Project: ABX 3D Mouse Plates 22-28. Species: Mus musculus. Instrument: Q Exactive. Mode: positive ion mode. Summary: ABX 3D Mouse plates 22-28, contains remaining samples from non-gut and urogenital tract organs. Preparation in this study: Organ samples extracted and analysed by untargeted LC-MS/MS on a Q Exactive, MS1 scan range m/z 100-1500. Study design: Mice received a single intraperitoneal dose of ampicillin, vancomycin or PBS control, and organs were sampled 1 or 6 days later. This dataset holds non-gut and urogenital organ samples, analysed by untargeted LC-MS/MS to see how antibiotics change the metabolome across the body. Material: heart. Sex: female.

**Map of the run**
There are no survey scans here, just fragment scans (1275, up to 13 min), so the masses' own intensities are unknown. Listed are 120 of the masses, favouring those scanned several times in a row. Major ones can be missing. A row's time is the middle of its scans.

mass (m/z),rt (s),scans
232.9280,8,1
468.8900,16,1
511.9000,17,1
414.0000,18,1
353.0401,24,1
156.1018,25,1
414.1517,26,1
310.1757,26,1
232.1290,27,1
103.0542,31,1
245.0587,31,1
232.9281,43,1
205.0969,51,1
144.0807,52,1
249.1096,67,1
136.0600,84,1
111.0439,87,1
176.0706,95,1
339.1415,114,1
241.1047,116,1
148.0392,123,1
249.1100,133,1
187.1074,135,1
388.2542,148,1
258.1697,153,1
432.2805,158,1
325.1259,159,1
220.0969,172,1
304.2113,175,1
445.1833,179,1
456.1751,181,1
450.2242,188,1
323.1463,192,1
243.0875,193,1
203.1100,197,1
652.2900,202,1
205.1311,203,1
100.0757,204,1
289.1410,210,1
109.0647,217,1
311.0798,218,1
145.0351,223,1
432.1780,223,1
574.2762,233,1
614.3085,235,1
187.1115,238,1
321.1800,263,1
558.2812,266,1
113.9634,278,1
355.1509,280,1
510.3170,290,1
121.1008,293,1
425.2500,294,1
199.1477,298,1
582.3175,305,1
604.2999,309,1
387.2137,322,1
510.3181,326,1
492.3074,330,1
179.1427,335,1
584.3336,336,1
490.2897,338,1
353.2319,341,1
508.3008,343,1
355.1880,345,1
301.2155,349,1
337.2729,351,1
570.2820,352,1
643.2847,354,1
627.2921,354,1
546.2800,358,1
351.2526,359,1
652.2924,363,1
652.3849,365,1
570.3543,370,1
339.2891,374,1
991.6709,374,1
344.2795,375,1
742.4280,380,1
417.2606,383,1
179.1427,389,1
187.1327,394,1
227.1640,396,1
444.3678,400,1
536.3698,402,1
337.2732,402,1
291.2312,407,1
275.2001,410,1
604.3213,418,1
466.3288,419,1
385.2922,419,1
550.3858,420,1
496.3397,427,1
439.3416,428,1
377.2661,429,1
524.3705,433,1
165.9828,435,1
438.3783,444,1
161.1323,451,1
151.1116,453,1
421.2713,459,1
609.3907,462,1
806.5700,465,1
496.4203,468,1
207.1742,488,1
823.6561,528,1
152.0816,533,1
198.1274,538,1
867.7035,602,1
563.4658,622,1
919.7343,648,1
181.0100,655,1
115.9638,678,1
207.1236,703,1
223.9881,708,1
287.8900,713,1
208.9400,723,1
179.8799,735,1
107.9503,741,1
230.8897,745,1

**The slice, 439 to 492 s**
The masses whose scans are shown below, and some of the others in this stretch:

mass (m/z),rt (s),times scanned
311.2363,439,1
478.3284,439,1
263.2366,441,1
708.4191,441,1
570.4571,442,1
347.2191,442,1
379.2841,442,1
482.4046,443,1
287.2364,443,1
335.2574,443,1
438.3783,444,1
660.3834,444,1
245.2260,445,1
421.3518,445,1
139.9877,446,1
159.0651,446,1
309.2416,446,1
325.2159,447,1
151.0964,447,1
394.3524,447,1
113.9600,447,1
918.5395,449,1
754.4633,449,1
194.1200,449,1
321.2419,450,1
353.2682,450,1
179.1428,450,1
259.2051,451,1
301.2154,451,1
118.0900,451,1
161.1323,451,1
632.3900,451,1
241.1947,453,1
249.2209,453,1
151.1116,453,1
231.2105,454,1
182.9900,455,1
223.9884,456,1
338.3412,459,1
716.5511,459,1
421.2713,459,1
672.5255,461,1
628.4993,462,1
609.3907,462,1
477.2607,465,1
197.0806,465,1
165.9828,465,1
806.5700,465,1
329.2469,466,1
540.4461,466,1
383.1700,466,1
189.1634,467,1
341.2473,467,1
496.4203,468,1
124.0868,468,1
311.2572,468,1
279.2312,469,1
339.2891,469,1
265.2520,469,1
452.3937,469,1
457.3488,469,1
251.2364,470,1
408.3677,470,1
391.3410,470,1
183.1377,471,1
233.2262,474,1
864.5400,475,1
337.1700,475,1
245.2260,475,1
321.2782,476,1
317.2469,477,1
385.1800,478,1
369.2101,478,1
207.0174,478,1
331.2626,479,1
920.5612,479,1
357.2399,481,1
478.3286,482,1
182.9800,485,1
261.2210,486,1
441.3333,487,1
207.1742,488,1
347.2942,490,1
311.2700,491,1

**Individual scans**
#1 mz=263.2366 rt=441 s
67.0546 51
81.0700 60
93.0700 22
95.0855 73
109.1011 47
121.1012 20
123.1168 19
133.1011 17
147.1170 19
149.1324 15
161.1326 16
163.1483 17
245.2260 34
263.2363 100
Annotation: Ion formula C18H31O+; adduct and structure open. Estimated probability 1.00. Likely class: Fatty Acyls.
Peaks:
- 263.2363 C18H31O+ precursor
- 245.2260 C18H29+
- 163.1483 C12H19+
- 161.1326 C12H17+
- 149.1324 C11H17+
- 147.1170 C11H15+
- 133.1011 C10H13+
- 123.1168 C9H15+
- 121.1012 C9H13+
- 109.1011 C8H13+
- 95.0855 C7H11+
- 93.0700 C7H9+
- 81.0700 C6H9+
- 67.0546 C5H7+

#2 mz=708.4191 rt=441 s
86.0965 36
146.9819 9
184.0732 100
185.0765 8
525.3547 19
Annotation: Ion formula probably C36H64NNaO9P+. Estimated probability 0.65.
Peaks:
- 146.9819 C2H5NaO4P+
- 86.0965 C5H12N+

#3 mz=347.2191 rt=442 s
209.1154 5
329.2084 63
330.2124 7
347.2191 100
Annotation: Ion C19H32NaO4+, likely [M+Na]+ of C19H32O4; structure open. Estimated probability 0.81.
Peaks:
- 347.2191 C19H32NaO4+ precursor
- 329.2084 C19H30NaO3+
- 209.1154 C10H18NaO3+

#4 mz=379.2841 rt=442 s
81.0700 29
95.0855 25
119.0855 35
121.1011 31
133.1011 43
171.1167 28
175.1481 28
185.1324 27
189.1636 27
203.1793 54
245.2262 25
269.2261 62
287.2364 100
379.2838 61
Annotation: Ion C23H39O4+, likely [M+H]+ of C23H38O4; structure open. Estimated probability 0.99. Likely class: Glycerolipids.
Peaks:
- 379.2838 C23H39O4+ precursor
- 287.2364 C20H31O+
- 269.2261 C20H29+
- 245.2262 C18H29+
- 203.1793 C15H23+
- 189.1636 C14H21+
- 185.1324 C14H17+
- 175.1481 C13H19+
- 171.1167 C13H15+
- 133.1011 C10H13+
- 121.1011 C9H13+
- 119.0855 C9H11+
- 95.0855 C7H11+
- 81.0700 C6H9+

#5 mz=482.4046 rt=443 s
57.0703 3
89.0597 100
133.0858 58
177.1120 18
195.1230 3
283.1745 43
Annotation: Ion C25H56NO7+, likely [M+NH4]+ of C25H52O7; structure open. Estimated probability 0.89. Likely class: Organooxygen compounds.
Peaks:
- 283.1745 C12H27O7+
Possible structures for C25H52O7 [M+NH4]+ (probability):
- 27% CCCCCCCCCCCCCOCCOCCOCCOCCOCCOCCO
- 8% CCCCCCCCCCCC(C)OCCOCCOCCOCCOCCOCCO (in silico)
- 65% none of these

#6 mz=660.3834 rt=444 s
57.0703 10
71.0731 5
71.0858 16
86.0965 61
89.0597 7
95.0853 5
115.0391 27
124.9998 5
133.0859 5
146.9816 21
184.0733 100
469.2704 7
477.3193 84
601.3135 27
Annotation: Ion formula probably C31H60NNaO10P+. Estimated probability 0.65.
Peaks:
- 469.2704 C23H43NaO6P+
- 146.9816 C2H5NaO4P+
- 133.0859 C6H13O3+
- 115.0391 C5H7O3+
- 95.0853 C7H11+
- 89.0597 C4H9O2+
- 86.0965 C5H12N+
- 71.0858 C5H11+
- 57.0703 C4H9+

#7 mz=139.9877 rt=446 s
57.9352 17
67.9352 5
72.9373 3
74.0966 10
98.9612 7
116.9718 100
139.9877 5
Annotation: Reads as inorganic or metal-containing ion. A better scan would help confirm this. Estimated probability 0.78.

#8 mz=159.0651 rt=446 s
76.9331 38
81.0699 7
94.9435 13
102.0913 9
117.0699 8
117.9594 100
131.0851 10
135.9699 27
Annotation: Reads as inorganic or metal-containing ion. Estimated probability 0.80.

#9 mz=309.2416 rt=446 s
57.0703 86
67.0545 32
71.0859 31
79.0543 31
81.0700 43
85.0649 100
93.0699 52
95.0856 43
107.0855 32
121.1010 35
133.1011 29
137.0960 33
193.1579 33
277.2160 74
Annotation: A weak lead: FA 18:3;O methyl ester, C19H32O3, [M+H]+. Estimated probability 0.59.
Peaks:
- 277.2160 C18H29O2+
- 193.1579 C13H21O+
- 137.0960 C9H13O+
- 133.1011 C10H13+
- 121.1010 C9H13+
- 107.0855 C8H11+
- 95.0856 C7H11+
- 93.0699 C7H9+
- 85.0649 C5H9O+
- 81.0700 C6H9+
- 79.0543 C6H7+
- 71.0859 C5H11+
- 67.0545 C5H7+
- 57.0703 C4H9+

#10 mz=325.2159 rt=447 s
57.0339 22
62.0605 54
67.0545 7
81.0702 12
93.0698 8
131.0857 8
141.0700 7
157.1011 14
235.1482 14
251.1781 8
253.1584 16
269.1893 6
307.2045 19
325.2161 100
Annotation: Ion formula probably C22H29O2+. Estimated probability 0.75.
Peaks:
- 325.2161 C22H29O2+ precursor
- 307.2045 C22H27O+
- 269.1893 C19H25O+
- 253.1584 C18H21O+
- 235.1482 C18H19+
- 157.1011 C12H13+
- 141.0700 C11H9+
- 131.0857 C10H11+
- 93.0698 C7H9+
- 81.0702 C6H9+
- 67.0545 C5H7+
- 57.0339 C3H5O+

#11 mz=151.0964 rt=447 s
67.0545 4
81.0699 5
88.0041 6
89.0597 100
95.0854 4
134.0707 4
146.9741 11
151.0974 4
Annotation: [M+H]+ of C6H14O4, probably Triethylene glycol, OCCOCCOCCO. Estimated probability 0.80. Likely class: Organooxygen compounds.
Peaks:
- 151.0974 C6H15O4+ precursor
- 89.0597 C4H9O2+ from *CCOCCO
Possible structures for C6H14O4 [M+H]+ (probability):
- 80% Triethylene glycol, OCCOCCOCCO
- 20% none of these

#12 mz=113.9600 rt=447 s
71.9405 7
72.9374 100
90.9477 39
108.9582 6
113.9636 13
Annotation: Reads as inorganic or metal-containing ion. Estimated probability 0.80.

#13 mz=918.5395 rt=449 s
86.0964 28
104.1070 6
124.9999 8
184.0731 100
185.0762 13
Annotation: By mass alone: 104.1070 C5H14NO+, 86.0964 C5H12N+. No confident formula. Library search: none.

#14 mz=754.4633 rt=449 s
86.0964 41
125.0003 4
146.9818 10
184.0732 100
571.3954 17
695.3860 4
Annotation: Ion formula probably C38H70NNaO10P+. Estimated probability 0.42.
Peaks:
- 146.9818 C2H5NaO4P+
- 86.0964 C5H12N+

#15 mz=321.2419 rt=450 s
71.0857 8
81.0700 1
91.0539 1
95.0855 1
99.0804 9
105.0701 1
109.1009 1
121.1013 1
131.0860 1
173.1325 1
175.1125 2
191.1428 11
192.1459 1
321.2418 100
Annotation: Ion formula C20H33O3+; adduct and structure open. Estimated probability 0.99.
Peaks:
- 321.2418 C20H33O3+ precursor
- 191.1428 C13H19O+
- 175.1125 C12H15O+
- 173.1325 C13H17+
- 131.0860 C10H11+
- 121.1013 C9H13+
- 109.1009 C8H13+
- 105.0701 C8H9+
- 99.0804 C6H11O+
- 95.0855 C7H11+
- 91.0539 C7H7+
- 81.0700 C6H9+
- 71.0857 C5H11+

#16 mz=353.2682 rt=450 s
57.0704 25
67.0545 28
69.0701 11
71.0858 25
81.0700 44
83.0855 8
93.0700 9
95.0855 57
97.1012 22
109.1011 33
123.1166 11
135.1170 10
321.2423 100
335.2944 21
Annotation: Ion formula probably C21H37O4+. Another ion of the same compound would help confirm this. Estimated probability 0.80.
Peaks:
- 321.2423 C20H33O3+
- 135.1170 C10H15+
- 123.1166 C9H15+
- 109.1011 C8H13+
- 97.1012 C7H13+
- 95.0855 C7H11+
- 93.0700 C7H9+
- 83.0855 C6H11+
- 81.0700 C6H9+
- 71.0858 C5H11+
- 69.0701 C5H9+
- 67.0545 C5H7+
- 57.0704 C4H9+

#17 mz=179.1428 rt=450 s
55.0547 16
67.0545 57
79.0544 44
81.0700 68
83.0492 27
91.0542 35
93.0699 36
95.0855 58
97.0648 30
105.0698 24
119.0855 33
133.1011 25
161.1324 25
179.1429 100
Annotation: Ion formula C12H19O+; adduct and structure open. Estimated probability 0.99.
Peaks:
- 179.1429 C12H19O+ precursor
- 161.1324 C12H17+
- 133.1011 C10H13+
- 119.0855 C9H11+
- 105.0698 C8H9+
- 97.0648 C6H9O+
- 95.0855 C7H11+
- 93.0699 C7H9+
- 91.0542 C7H7+
- 83.0492 C5H7O+
- 81.0700 C6H9+
- 79.0544 C6H7+
- 67.0545 C5H7+
- 55.0547 C4H7+

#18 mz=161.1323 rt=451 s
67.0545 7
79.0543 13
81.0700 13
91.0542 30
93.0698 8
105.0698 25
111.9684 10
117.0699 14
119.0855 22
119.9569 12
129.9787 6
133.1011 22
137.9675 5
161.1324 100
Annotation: Ion formula C12H17+; adduct and structure open. Estimated probability 1.00.
Peaks:
- 161.1324 C12H17+ precursor
- 133.1011 C10H13+
- 119.0855 C9H11+
- 117.0699 C9H9+
- 105.0698 C8H9+
- 93.0698 C7H9+
- 91.0542 C7H7+
- 81.0700 C6H9+
- 79.0543 C6H7+
- 67.0545 C5H7+
Possible structures for C12H18O [M+H-H2O]+ (probability):
- 5% CC1(C)C2CC=C(C3(O)CC3)C1C2
- 5% 2-ethenyl-6-ethylidenebicyclo[2.2.2]octan-2-ol, C=CC1(O)CC2CCC1C(=CC)C2
- 90% none of these

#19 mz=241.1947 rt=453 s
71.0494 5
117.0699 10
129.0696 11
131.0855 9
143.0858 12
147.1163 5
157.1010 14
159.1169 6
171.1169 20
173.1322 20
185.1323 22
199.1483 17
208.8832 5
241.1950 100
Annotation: Ion formula C18H25+; adduct and structure open. Estimated probability 0.99.
Peaks:
- 241.1950 C18H25+ precursor
- 199.1483 C15H19+
- 185.1323 C14H17+
- 173.1322 C13H17+
- 171.1169 C13H15+
- 159.1169 C12H15+
- 157.1010 C12H13+
- 147.1163 C11H15+
- 143.0858 C11H11+
- 131.0855 C10H11+
- 129.0696 C10H9+
- 117.0699 C9H9+

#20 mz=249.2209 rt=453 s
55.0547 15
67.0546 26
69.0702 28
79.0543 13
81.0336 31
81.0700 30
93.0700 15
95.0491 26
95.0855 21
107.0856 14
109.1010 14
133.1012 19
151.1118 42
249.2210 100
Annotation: Ion formula C17H29O+; adduct and structure open. Estimated probability 1.00.
Peaks:
- 249.2210 C17H29O+ precursor
- 151.1118 C10H15O+
- 133.1012 C10H13+
- 109.1010 C8H13+
- 107.0856 C8H11+
- 95.0855 C7H11+
- 95.0491 C6H7O+
- 93.0700 C7H9+
- 81.0700 C6H9+
- 81.0336 C5H5O+
- 79.0543 C6H7+
- 69.0702 C5H9+
- 67.0546 C5H7+
- 55.0547 C4H7+

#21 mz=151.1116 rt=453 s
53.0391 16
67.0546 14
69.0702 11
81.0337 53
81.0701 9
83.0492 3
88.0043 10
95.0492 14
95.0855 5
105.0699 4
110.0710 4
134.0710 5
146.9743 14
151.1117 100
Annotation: Ion formula C10H15O+; adduct and structure open. Estimated probability 1.00.
Peaks:
- 151.1117 C10H15O+ precursor
- 105.0699 C8H9+
- 95.0855 C7H11+
- 95.0492 C6H7O+
- 83.0492 C5H7O+
- 81.0701 C6H9+
- 81.0337 C5H5O+
- 69.0702 C5H9+
- 67.0546 C5H7+
- 53.0391 C4H5+

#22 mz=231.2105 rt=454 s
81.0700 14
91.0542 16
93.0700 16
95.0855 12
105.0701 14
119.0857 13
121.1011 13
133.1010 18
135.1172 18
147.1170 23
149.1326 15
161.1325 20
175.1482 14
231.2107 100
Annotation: Ion formula C17H27+; adduct and structure open. Estimated probability 1.00.
Peaks:
- 231.2107 C17H27+ precursor
- 175.1482 C13H19+
- 161.1325 C12H17+
- 149.1326 C11H17+
- 147.1170 C11H15+
- 135.1172 C10H15+
- 133.1010 C10H13+
- 121.1011 C9H13+
- 119.0857 C9H11+
- 105.0701 C8H9+
- 95.0855 C7H11+
- 93.0700 C7H9+
- 91.0542 C7H7+
- 81.0700 C6H9+

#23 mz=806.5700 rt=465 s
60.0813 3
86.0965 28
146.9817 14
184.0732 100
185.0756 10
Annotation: [M+H]+ of PC 38:6, C46H80NO8P. Estimated probability 0.95.
Peaks:
- 184.0732 C5H15NO4P+
- 86.0965 C5H12N+

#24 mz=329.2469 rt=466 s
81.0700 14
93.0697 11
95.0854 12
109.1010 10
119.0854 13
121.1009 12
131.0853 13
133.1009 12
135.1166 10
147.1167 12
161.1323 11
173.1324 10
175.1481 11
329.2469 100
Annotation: Ion formula C22H33O2+; adduct and structure open. Estimated probability 1.00. Likely class: Fatty Acyls.
Peaks:
- 329.2469 C22H33O2+ precursor
- 175.1481 C13H19+
- 173.1324 C13H17+
- 161.1323 C12H17+
- 147.1167 C11H15+
- 135.1166 C10H15+
- 133.1009 C10H13+
- 131.0853 C10H11+
- 121.1009 C9H13+
- 119.0854 C9H11+
- 109.1010 C8H13+
- 95.0854 C7H11+
- 93.0697 C7H9+
- 81.0700 C6H9+

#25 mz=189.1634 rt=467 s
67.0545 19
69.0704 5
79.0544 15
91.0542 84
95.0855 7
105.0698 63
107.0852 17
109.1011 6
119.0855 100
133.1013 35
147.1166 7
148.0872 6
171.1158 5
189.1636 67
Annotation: Ion formula C14H21+; adduct and structure open. Estimated probability 1.00.
Peaks:
- 189.1636 C14H21+ precursor
- 147.1166 C11H15+
- 133.1013 C10H13+
- 119.0855 C9H11+
- 109.1011 C8H13+
- 107.0852 C8H11+
- 105.0698 C8H9+
- 95.0855 C7H11+
- 91.0542 C7H7+
- 79.0544 C6H7+
- 69.0704 C5H9+
- 67.0545 C5H7+
Possible structures for C14H22O [M+H-H2O]+ (probability):
- 9% C=C(C)C1CCC2(C)CCC(O)C=C2C1
- 3% CC1(O)CCC2C=CCC3C(C21)C3(C)C (in silico)
- 3% CC1=CC2(C=CC(C)O2)C(C(C)C)CC1
- 85% none of these

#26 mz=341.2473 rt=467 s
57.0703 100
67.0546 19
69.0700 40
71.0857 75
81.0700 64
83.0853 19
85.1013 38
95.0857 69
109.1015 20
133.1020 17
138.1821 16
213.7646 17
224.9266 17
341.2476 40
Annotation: Ion formula probably C23H33O2+. Estimated probability 0.72.
Peaks:
- 341.2476 C23H33O2+ precursor
- 133.1020 C10H13+
- 109.1015 C8H13+
- 95.0857 C7H11+
- 85.1013 C6H13+
- 83.0853 C6H11+
- 81.0700 C6H9+
- 71.0857 C5H11+
- 69.0700 C5H9+
- 67.0546 C5H7+
- 57.0703 C4H9+

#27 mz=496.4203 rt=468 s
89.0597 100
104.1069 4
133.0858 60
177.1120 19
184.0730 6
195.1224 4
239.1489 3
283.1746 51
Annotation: Ion C26H58NO7+, likely [M+NH4]+ of C26H54O7; structure open. Estimated probability 0.92. Likely class: Organooxygen compounds.
Peaks:
- 283.1746 C12H27O7+
- 195.1224 C8H19O5+

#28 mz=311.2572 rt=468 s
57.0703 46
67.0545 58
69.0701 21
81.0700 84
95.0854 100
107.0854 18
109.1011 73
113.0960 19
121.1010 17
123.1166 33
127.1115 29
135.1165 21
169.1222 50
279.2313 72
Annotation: Ion formula C19H35O3+; adduct and structure open. Estimated probability 1.00. Likely class: Fatty Acyls.
Peaks:
- 279.2313 C18H31O2+
- 169.1222 C10H17O2+
- 135.1165 C10H15+
- 127.1115 C8H15O+
- 123.1166 C9H15+
- 121.1010 C9H13+
- 113.0960 C7H13O+
- 109.1011 C8H13+
- 107.0854 C8H11+
- 95.0854 C7H11+
- 81.0700 C6H9+
- 69.0701 C5H9+
- 67.0545 C5H7+
- 57.0703 C4H9+

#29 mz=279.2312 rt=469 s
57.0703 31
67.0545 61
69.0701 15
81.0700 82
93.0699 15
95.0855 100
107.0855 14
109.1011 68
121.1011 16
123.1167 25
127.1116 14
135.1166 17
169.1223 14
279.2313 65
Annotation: Ion formula C18H31O2+; adduct and structure open. Estimated probability 1.00. Likely class: Fatty Acyls.
Peaks:
- 279.2313 C18H31O2+ precursor
- 169.1223 C10H17O2+
- 135.1166 C10H15+
- 127.1116 C8H15O+
- 123.1167 C9H15+
- 121.1011 C9H13+
- 109.1011 C8H13+
- 107.0855 C8H11+
- 95.0855 C7H11+
- 93.0699 C7H9+
- 81.0700 C6H9+
- 69.0701 C5H9+
- 67.0545 C5H7+
- 57.0703 C4H9+

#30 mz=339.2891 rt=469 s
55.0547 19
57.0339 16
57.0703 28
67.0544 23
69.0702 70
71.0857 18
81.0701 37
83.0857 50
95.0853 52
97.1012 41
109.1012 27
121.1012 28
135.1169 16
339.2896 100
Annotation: Ion C21H39O3+, likely [M+H-H2O]+ of C21H40O4; structure open. Estimated probability 0.98. Likely class: Glycerolipids.
Peaks:
- 339.2896 C21H39O3+ precursor
- 135.1169 C10H15+
- 121.1012 C9H13+
- 109.1012 C8H13+
- 97.1012 C7H13+
- 95.0853 C7H11+
- 83.0857 C6H11+
- 81.0701 C6H9+
- 71.0857 C5H11+
- 69.0702 C5H9+
- 67.0544 C5H7+
- 57.0703 C4H9+
- 57.0339 C3H5O+
- 55.0547 C4H7+

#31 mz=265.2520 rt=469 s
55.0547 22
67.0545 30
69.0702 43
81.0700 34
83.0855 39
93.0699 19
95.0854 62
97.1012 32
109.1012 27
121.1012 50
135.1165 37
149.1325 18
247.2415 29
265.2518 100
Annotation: Ion formula C18H33O+; adduct and structure open. Estimated probability 1.00. Likely class: Fatty Acyls.
Peaks:
- 265.2518 C18H33O+ precursor
- 247.2415 C18H31+
- 149.1325 C11H17+
- 135.1165 C10H15+
- 121.1012 C9H13+
- 109.1012 C8H13+
- 97.1012 C7H13+
- 95.0854 C7H11+
- 93.0699 C7H9+
- 83.0855 C6H11+
- 81.0700 C6H9+
- 69.0702 C5H9+
- 67.0545 C5H7+
- 55.0547 C4H7+

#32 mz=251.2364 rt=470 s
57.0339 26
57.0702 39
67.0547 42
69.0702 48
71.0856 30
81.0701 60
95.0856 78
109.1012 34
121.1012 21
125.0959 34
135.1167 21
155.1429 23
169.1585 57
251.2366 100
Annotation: Ion C17H31O+, likely [M+H]+ of C17H30O; structure open. Estimated probability 0.84. Likely class: Organooxygen compounds.
Peaks:
- 251.2366 C17H31O+ precursor
- 169.1585 C11H21O+
- 155.1429 C10H19O+
- 135.1167 C10H15+
- 125.0959 C8H13O+
- 121.1012 C9H13+
- 109.1012 C8H13+
- 95.0856 C7H11+
- 81.0701 C6H9+
- 71.0856 C5H11+
- 69.0702 C5H9+
- 67.0547 C5H7+
- 57.0702 C4H9+
- 57.0339 C3H5O+
Possible structures for C17H30O [M+H]+ (probability):
- 11% CCCCCCCCC(=O)C=CC1CCCCC1 (in silico)
- 89% none of these

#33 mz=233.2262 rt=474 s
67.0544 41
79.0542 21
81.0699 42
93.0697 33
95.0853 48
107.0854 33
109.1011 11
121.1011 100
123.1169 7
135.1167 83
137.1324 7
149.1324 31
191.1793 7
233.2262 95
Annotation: Elutes with scan 32, and the two masses fit one molecule, C17H30O, as [M+H]+ there and [M+H-H2O]+ here. That would make the ion C17H29+.
Peaks:
- 233.2262 C17H29+ precursor
- 191.1793 C14H23+
- 149.1324 C11H17+
- 137.1324 C10H17+
- 135.1167 C10H15+
- 123.1169 C9H15+
- 121.1011 C9H13+
- 109.1011 C8H13+
- 107.0854 C8H11+
- 95.0853 C7H11+
- 93.0697 C7H9+
- 81.0699 C6H9+
- 79.0542 C6H7+
- 67.0544 C5H7+

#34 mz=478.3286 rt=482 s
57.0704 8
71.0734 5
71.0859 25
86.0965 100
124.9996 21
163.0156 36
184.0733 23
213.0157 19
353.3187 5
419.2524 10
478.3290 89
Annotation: Ion formula C24H49NO6P+; adduct and structure open. Estimated probability 1.00. Likely class: Glycerophospholipids.
Peaks:
- 478.3290 C24H49NO6P+ precursor
- 184.0733 C5H15NO4P+
- 163.0156 C5H8O4P+
- 124.9996 C2H6O4P+
- 86.0965 C5H12N+
- 71.0859 C5H11+
- 57.0704 C4H9+

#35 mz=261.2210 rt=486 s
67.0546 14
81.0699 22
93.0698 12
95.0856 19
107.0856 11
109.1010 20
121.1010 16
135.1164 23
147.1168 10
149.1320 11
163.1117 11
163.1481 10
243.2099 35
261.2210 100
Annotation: Ion formula C18H29O+; adduct and structure open. Estimated probability 1.00. Likely class: Fatty Acyls.
Peaks:
- 261.2210 C18H29O+ precursor
- 243.2099 C18H27+
- 163.1481 C12H19+
- 163.1117 C11H15O+
- 149.1320 C11H17+
- 147.1168 C11H15+
- 135.1164 C10H15+
- 121.1010 C9H13+
- 109.1010 C8H13+
- 107.0856 C8H11+
- 95.0856 C7H11+
- 93.0698 C7H9+
- 81.0699 C6H9+
- 67.0546 C5H7+

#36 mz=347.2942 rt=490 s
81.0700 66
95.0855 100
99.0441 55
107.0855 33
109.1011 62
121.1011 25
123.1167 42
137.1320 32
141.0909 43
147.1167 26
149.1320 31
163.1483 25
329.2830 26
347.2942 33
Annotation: Ion formula C23H39O2+; adduct and structure open. Estimated probability 0.98.
Peaks:
- 347.2942 C23H39O2+ precursor
- 329.2830 C23H37O+
- 163.1483 C12H19+
- 149.1320 C11H17+
- 147.1167 C11H15+
- 141.0909 C8H13O2+
- 137.1320 C10H17+
- 123.1167 C9H15+
- 121.1011 C9H13+
- 109.1011 C8H13+
- 107.0855 C8H11+
- 99.0441 C5H7O2+
- 95.0855 C7H11+
- 81.0700 C6H9+

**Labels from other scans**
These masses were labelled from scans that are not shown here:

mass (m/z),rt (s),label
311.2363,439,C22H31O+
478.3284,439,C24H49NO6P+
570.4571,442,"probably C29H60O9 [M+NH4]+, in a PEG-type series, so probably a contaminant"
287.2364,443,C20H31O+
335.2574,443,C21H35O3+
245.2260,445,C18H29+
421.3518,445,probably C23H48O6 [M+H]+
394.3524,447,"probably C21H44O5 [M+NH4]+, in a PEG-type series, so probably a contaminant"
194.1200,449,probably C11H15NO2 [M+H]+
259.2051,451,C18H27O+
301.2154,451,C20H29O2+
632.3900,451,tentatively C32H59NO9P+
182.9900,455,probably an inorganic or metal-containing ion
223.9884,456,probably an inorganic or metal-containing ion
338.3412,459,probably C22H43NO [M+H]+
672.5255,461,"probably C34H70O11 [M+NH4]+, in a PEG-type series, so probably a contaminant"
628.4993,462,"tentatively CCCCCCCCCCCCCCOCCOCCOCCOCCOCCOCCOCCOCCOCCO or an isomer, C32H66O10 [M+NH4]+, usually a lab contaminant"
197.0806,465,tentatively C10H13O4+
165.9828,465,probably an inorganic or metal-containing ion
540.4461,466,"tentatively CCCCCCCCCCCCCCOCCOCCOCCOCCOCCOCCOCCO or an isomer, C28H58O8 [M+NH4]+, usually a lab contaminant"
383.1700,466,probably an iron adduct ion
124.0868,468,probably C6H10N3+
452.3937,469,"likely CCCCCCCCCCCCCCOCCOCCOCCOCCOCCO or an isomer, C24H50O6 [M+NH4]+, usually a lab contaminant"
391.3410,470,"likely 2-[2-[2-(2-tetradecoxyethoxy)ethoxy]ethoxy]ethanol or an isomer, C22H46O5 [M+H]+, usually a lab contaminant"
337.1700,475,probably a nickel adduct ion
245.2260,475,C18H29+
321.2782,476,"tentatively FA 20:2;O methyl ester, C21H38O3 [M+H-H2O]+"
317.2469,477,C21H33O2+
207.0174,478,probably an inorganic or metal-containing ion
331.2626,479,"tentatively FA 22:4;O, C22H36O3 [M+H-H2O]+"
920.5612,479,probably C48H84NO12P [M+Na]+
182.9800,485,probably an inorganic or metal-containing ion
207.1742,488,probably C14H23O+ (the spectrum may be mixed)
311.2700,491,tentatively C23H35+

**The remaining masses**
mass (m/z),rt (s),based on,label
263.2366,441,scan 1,C18H31O+
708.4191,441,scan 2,tentatively C36H64NNaO9P+
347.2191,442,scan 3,probably C19H32O4 [M+Na]+
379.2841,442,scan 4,probably C23H38O4 [M+H]+
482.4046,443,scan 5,"probably C25H52O7 [M+NH4]+, in a PEG-type series, so probably a contaminant"
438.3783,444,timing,probably [M+NH4]+ of the molecule that gives 421.3518 (C23H48O6)
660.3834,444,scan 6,tentatively C31H60NNaO10P+
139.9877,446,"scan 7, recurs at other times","probably an inorganic or metal-containing ion (perhaps background, or a peak's tail)"
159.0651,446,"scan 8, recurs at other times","probably an inorganic or metal-containing ion (perhaps background, or a peak's tail)"
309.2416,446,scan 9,"tentatively FA 18:3;O methyl ester, C19H32O3 [M+H]+"
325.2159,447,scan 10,tentatively C22H29O2+
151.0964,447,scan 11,"likely Triethylene glycol, C6H14O4 [M+H]+, usually a lab contaminant"
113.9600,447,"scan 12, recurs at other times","probably an inorganic or metal-containing ion (perhaps background, or a peak's tail)"
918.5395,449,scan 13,not assigned
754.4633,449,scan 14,tentatively C38H70NNaO10P+
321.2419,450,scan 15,C20H33O3+
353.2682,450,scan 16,tentatively C21H37O4+
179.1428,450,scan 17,C12H19O+
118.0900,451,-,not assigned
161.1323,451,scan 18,C12H17+
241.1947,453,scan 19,C18H25+
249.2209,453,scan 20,C17H29O+
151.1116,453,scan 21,C10H15O+
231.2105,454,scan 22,C17H27+
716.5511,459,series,"likely a PEG-type polymer or detergent, one of a series with steps of C2H4O"
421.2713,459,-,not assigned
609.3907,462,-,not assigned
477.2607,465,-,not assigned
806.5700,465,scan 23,"PC 38:6, C46H80NO8P [M+H]+"
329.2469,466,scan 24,C22H33O2+
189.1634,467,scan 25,C14H21+
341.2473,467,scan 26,tentatively C23H33O2+
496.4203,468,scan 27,"probably C26H54O7 [M+NH4]+, in a PEG-type series, so probably a contaminant"
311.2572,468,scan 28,C19H35O3+
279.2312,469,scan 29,C18H31O2+
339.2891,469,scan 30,probably C21H40O4 [M+H-H2O]+
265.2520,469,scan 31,C18H33O+
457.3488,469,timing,"probably [M+Na]+ of the molecule that gives 452.3937 (likely CCCCCCCCCCCCCCOCCOCCOCCOCCOCCO or an isomer), usually a lab contaminant"
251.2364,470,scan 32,probably C17H30O [M+H]+
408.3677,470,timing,"probably [M+NH4]+ of the molecule that gives 391.3410 (C22H46O5), usually a lab contaminant"
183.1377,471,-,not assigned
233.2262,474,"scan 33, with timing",probably [M+H-H2O]+ of the molecule that gives 251.2364 (C17H30O)
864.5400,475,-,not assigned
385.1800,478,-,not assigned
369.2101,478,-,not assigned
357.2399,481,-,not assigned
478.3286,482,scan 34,C24H49NO6P+
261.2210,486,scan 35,C18H29O+
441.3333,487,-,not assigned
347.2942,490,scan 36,C23H39O2+

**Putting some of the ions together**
- At 445 s, 2 masses probably come from one molecule, C23H48O6: 421.3518 [M+H]+ and 438.3783 [M+NH4]+.
- At 469 s, 2 masses probably come from one molecule, likely CCCCCCCCCCCCCCOCCOCCOCCOCCOCCO or an isomer (C24H50O6), usually a lab contaminant: 452.3937 [M+NH4]+ and 457.3488 [M+Na]+.
- At 470 s, 2 masses probably come from one molecule, C17H30O: 251.2364 [M+H]+ and 233.2262 [M+H-H2O]+.
- At 470 s, 2 masses probably come from one molecule, likely 2-[2-[2-(2-tetradecoxyethoxy)ethoxy]ethoxy]ethanol or an isomer (C22H46O5), usually a lab contaminant: 391.3410 [M+H]+ and 408.3677 [M+NH4]+.